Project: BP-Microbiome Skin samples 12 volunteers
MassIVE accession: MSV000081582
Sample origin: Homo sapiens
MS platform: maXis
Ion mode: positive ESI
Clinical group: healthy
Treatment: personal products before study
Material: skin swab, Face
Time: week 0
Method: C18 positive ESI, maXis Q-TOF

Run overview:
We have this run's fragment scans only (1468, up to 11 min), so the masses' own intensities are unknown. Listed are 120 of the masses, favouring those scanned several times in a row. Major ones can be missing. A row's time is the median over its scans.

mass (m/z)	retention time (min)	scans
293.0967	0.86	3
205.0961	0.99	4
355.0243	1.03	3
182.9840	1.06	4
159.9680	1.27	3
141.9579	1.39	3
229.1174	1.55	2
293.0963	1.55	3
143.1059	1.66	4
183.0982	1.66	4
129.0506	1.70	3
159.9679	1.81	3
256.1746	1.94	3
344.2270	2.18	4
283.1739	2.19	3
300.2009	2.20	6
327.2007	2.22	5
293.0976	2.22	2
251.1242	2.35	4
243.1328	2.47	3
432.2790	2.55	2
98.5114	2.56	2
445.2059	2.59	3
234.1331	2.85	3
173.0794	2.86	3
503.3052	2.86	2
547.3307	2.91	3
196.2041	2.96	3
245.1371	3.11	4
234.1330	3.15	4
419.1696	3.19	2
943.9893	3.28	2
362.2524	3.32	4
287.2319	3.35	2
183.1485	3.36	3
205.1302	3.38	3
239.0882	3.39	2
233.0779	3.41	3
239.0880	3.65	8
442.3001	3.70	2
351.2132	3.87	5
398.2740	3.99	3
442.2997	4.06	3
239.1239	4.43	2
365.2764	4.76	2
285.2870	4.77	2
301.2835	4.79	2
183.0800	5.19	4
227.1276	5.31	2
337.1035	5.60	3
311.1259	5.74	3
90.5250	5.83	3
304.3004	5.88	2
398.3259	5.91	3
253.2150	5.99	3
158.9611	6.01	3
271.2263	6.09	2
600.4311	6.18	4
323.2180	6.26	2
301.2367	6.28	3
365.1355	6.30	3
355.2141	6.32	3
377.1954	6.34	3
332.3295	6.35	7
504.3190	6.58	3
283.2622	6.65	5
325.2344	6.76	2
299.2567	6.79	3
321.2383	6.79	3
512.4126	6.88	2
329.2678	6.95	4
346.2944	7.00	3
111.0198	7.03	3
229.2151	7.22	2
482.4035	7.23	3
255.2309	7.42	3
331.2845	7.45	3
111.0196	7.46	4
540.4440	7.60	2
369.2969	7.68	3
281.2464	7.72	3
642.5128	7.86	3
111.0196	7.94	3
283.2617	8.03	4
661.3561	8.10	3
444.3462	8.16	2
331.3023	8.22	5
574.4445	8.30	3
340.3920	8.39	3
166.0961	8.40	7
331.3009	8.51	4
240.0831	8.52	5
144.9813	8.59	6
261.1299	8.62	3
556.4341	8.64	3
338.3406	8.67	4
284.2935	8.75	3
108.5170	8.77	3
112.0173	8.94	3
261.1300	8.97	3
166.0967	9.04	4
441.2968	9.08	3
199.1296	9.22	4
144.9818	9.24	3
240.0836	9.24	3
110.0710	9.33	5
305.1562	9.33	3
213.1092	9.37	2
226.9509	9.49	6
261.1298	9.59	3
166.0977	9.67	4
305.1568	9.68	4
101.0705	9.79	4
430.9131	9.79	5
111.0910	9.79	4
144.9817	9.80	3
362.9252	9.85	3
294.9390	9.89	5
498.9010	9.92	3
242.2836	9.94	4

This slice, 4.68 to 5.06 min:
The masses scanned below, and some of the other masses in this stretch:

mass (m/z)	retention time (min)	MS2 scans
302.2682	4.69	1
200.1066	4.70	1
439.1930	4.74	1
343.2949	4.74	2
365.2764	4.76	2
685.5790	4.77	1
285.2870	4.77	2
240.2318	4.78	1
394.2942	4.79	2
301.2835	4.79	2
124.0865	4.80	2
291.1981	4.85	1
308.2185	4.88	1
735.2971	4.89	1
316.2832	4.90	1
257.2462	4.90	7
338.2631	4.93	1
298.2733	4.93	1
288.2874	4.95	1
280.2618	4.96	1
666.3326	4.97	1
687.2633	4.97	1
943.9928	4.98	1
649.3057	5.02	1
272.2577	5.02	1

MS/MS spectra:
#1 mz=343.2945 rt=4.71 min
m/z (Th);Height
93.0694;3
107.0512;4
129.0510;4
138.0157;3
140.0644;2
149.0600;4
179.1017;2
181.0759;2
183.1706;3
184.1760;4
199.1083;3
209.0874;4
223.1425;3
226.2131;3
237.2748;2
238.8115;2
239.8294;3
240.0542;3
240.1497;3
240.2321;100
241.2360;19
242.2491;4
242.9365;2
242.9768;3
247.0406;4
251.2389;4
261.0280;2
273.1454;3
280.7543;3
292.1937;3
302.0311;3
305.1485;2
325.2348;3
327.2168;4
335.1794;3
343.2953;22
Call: Composition C19H39N2O3+; not identified further. Likely class: Carboxylic acids and derivatives. This scan alone may not settle the call.
Peak assignments: 149.0600 = C9H9O2+; 240.2321 = C15H30NO+; 343.2953 = precursor

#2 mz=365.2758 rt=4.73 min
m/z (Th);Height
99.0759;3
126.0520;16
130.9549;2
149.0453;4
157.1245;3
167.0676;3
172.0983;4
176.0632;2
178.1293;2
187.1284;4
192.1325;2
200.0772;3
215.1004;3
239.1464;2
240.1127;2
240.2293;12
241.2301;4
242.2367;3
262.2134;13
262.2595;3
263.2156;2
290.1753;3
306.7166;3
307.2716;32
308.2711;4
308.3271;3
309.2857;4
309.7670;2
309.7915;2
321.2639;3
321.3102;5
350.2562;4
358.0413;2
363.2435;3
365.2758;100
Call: Tentatively Lauramidopropyl betaine, CCCCCCCCCCCC(=O)NCCC[N+](C)(C)CC(=O)[O-] or a related isomer (C19H38N2O3, [M+Na]+).
Peak assignments: 126.0520 = C4H9NNaO2+; 167.0676 = C7H12NaO3+; 262.2134 = C15H29NNaO+; 309.2857 = C17H38N2NaO+ loss of C2O2; 365.2758 = precursor

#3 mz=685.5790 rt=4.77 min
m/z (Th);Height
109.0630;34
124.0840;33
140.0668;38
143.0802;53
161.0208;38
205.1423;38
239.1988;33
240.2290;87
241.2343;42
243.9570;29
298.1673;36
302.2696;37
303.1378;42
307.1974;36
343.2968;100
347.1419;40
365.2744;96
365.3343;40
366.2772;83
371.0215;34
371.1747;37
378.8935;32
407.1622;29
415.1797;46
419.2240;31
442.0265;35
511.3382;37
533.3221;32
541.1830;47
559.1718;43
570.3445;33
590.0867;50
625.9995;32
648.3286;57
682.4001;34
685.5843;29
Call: Appears at about the same time as scan 2, and together they fit one molecule, C19H38N2O3, as [M+Na]+ there and [2M+H]+ here. That would make the ion C38H77N4O6+.

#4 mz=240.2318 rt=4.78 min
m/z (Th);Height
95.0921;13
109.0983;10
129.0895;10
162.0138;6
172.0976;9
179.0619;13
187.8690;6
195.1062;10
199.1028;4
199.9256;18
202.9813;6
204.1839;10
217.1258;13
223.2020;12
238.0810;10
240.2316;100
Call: Composition C15H30NO+; not identified further. Possibly formed in the source.

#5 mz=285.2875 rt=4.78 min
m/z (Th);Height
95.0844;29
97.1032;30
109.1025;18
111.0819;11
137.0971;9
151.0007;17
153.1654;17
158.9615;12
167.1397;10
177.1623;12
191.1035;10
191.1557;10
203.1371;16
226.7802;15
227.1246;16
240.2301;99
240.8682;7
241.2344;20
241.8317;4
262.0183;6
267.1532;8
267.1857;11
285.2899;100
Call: Composition C17H37N2O+; not identified further. This scan alone may not settle the call.

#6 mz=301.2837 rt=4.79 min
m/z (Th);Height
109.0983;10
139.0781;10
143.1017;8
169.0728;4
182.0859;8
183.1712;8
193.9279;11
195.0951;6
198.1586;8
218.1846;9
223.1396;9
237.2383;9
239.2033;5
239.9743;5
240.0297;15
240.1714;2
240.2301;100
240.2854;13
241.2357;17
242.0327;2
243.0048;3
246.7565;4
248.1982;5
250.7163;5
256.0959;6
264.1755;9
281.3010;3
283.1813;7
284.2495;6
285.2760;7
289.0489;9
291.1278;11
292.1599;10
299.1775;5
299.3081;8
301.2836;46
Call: Ion C17H37N2O2+, likely [M+H]+ of C17H36N2O2; structure open. This scan alone may not settle the call.
Peak assignments: 240.2301 = C15H30NO+ loss of C2H7NO; 301.2836 = precursor
Candidates for C17H36N2O2 [M+H]+, with the chance of each: lauramidopropyl dimethylamine oxide, CCCCCCCCCCCC(=O)NCCC[N+](C)(C)[O-]: 27%; N-[3-(2-hydroxyethylamino)propyl]dodecanamide, CCCCCCCCCCCC(=O)NCCCNCCO: 9%; N-[3-(1-hydroxyethylamino)propyl]dodecanamide, CCCCCCCCCCCC(=O)NCCCNC(C)O: 4%; N-[3-(2-aminoethoxy)propyl]dodecanamide, CCCCCCCCCCCC(=O)NCCCOCCN: 4%; N-[2-(2-hydroxyethylamino)ethyl]tridecanamide, CCCCCCCCCCCCC(=O)NCCNCCO: 4%; not listed: 52%

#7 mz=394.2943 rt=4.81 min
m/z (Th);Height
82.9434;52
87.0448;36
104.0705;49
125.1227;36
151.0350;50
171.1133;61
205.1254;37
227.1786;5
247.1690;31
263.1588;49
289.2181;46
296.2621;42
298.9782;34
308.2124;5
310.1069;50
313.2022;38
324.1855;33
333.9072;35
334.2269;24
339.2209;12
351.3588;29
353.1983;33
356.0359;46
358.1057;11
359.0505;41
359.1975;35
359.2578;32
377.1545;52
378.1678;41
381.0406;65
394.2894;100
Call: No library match. No formula scored well. Neutral losses: H2O + NH3 to 359.2578. By mass alone: 104.0705 C4H10NO2+, 87.0448 C4H7O2+.

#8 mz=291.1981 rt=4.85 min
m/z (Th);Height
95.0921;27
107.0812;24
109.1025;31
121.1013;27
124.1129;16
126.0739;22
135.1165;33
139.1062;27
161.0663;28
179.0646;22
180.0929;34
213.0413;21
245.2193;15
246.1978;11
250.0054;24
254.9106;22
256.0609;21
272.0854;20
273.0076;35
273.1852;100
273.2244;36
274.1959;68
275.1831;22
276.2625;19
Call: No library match. No formula scored well. Neutral losses: H2O to 273.1852. By mass alone: 124.1129 C8H14N+, 121.1013 C9H13+, 109.1025 C8H13+.

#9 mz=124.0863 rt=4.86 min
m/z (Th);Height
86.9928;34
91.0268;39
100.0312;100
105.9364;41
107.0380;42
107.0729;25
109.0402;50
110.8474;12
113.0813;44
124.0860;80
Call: Composition C6H10N3+; not identified further. This scan alone may not settle the call. Much of the strong signal is not assigned to this ion.

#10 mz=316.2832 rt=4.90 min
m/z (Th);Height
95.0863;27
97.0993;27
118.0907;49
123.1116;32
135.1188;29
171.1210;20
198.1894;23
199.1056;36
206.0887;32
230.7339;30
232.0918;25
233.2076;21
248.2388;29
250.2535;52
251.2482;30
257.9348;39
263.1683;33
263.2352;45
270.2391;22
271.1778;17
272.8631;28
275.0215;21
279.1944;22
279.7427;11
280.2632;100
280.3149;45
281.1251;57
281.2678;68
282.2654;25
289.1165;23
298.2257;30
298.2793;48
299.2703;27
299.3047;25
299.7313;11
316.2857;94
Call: Tentative composition C18H38NO3+. Much of the strong signal is not assigned to this ion.

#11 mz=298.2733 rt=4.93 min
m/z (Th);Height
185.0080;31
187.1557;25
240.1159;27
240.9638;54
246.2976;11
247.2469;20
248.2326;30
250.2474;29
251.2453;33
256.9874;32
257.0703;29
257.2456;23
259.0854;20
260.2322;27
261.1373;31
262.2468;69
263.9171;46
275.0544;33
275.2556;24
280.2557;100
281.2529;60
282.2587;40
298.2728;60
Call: Tentative composition C18H36NO2+. Much of the strong signal is not assigned to this ion.

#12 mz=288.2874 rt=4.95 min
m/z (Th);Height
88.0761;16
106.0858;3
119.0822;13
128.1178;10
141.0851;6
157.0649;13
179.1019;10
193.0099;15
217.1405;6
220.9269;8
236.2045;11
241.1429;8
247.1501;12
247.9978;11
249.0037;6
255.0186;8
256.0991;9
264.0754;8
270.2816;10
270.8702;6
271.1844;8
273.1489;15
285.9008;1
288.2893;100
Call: Tentative composition C17H38NO2+. The call may need more than this one scan.

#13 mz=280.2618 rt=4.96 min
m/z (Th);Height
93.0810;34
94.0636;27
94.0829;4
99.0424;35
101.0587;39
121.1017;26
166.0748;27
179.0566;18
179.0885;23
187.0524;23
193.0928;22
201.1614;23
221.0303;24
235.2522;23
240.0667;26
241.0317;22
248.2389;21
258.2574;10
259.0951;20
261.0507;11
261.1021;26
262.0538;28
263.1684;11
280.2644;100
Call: Tentative composition C18H34NO+. This scan alone may not settle the call. Much of the strong signal is not assigned to this ion.

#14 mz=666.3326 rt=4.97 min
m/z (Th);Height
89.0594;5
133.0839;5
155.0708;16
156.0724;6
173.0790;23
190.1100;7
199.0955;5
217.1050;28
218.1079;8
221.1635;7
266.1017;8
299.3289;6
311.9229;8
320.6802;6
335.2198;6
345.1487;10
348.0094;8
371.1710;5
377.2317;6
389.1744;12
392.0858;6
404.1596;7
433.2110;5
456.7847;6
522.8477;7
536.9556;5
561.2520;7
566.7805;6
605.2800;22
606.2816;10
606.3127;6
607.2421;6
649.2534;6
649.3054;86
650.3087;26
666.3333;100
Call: Ion C30H52NO15+, likely [M+NH4]+ of C30H48O15; structure open. This scan alone may not settle the call.
Peak assignments: 89.0594 = C4H9O2+; 155.0708 = C8H11O3+; 173.0790 = C8H13O4+; 199.0955 = C10H15O4+; 217.1050 = C10H17O5+; 266.1017 = C13H16NO5+; 299.3289 = C20H43O+; 335.2198 = C20H31O4+; 345.1487 = C23H21O3+; 371.1710 = C18H27O8+; 377.2317 = C22H33O5+; 561.2520 = C26H41O13+; 605.2800 = C28H45O14+ loss of C2H7NO; 606.3127 = C28H48NO13+ loss of C2H4O2; 649.3054 = C30H49O15+ loss of NH3; 666.3333 = precursor
Candidates for C30H48O15 [M+NH4]+, with the chance of each: O=C1CCCCC(=O)OCCOCCOC(=O)CCCCC(=O)OCCOCCOC(=O)CCCCC(=O)OCCOCCO1 (in silico): 17%; not listed: 83%

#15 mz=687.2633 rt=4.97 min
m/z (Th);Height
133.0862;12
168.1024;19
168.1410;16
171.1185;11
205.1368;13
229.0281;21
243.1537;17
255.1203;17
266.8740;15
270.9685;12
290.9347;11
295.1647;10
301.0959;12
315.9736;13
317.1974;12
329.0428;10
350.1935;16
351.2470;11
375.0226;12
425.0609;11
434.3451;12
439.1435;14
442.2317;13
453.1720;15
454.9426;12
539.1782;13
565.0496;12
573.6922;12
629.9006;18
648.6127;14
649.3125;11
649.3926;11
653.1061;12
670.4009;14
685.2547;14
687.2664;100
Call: Comes out with scan 14, and together they fit one molecule, C30H48O15, as [M+NH4]+ there and [M+K]+ here. The ion is then C30H48KO15+.

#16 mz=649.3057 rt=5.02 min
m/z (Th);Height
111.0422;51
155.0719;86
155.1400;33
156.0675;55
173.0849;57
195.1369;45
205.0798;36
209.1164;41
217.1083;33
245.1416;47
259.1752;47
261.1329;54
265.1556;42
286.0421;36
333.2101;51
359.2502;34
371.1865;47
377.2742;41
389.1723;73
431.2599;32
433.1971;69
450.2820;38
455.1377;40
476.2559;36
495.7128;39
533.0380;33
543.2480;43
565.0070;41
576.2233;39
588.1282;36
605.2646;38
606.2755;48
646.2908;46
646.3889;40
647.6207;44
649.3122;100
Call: Comes out with scan 14, and the two masses fit one molecule, C30H48O15, as [M+NH4]+ there and [M+H]+ here. The ion is then C30H49O15+.

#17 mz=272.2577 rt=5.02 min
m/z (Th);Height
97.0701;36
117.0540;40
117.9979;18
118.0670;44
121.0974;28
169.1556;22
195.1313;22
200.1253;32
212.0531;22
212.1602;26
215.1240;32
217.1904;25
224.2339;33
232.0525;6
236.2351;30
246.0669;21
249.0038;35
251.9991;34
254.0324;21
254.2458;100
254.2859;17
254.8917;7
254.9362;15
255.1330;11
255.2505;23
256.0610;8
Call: Tentative composition C16H34NO2+. Much of the strong signal is not assigned to this ion.

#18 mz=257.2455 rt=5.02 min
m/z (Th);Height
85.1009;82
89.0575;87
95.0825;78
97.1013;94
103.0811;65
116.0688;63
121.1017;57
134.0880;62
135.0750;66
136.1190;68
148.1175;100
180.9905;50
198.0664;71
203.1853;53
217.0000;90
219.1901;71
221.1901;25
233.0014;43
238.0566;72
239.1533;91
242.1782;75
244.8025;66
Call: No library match. No formula scored well. By mass alone: 97.1013 C7H13+, 85.1009 C6H13+.

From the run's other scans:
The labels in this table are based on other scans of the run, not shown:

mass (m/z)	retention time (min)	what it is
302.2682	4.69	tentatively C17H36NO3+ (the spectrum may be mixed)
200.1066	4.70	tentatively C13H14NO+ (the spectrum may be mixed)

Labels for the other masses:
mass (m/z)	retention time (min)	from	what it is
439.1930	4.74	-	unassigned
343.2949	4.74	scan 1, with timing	probably [M+H]+ of the molecule that gives 365.2764 (tentatively Lauramidopropyl betaine or an isomer), usually a lab contaminant
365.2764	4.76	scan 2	tentatively Lauramidopropyl betaine or an isomer, C19H38N2O3 [M+Na]+, usually a lab contaminant
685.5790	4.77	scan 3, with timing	probably [2M+H]+ of the molecule that gives 365.2764 (tentatively Lauramidopropyl betaine or an isomer), usually a lab contaminant
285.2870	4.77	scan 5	probably C17H37N2O+
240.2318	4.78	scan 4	probably C15H30NO+
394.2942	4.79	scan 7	unassigned
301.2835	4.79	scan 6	probably C17H36N2O2 [M+H]+
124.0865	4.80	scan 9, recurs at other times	probably C6H10N3+ (the spectrum may be mixed) (perhaps background, or a peak's tail)
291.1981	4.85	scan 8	unassigned
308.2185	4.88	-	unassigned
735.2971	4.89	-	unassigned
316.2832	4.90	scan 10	tentatively C18H38NO3+ (the spectrum may be mixed)
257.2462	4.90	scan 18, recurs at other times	unassigned (perhaps background, or a peak's tail)
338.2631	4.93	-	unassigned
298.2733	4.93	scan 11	tentatively C18H36NO2+ (the spectrum may be mixed)
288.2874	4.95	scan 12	tentatively C17H38NO2+
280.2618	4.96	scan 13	tentatively C18H34NO+ (the spectrum may be mixed)
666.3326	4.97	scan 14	probably C30H48O15 [M+NH4]+
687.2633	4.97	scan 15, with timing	probably [M+K]+ of the molecule that gives 666.3326 (C30H48O15)
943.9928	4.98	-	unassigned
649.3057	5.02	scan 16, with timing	probably [M+H]+ of the molecule that gives 666.3326 (C30H48O15)
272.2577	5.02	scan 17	tentatively C16H34NO2+ (the spectrum may be mixed)

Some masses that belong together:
- At 4.76 min, 3 masses probably come from one molecule, tentatively Lauramidopropyl betaine or an isomer (C19H38N2O3), usually a lab contaminant: 365.2764 [M+Na]+, 343.2949 [M+H]+ and 685.5790 [2M+H]+.
- At 4.97 min, 3 masses probably come from one molecule, C30H48O15: 666.3326 [M+NH4]+, 649.3057 [M+H]+ and 687.2633 [M+K]+.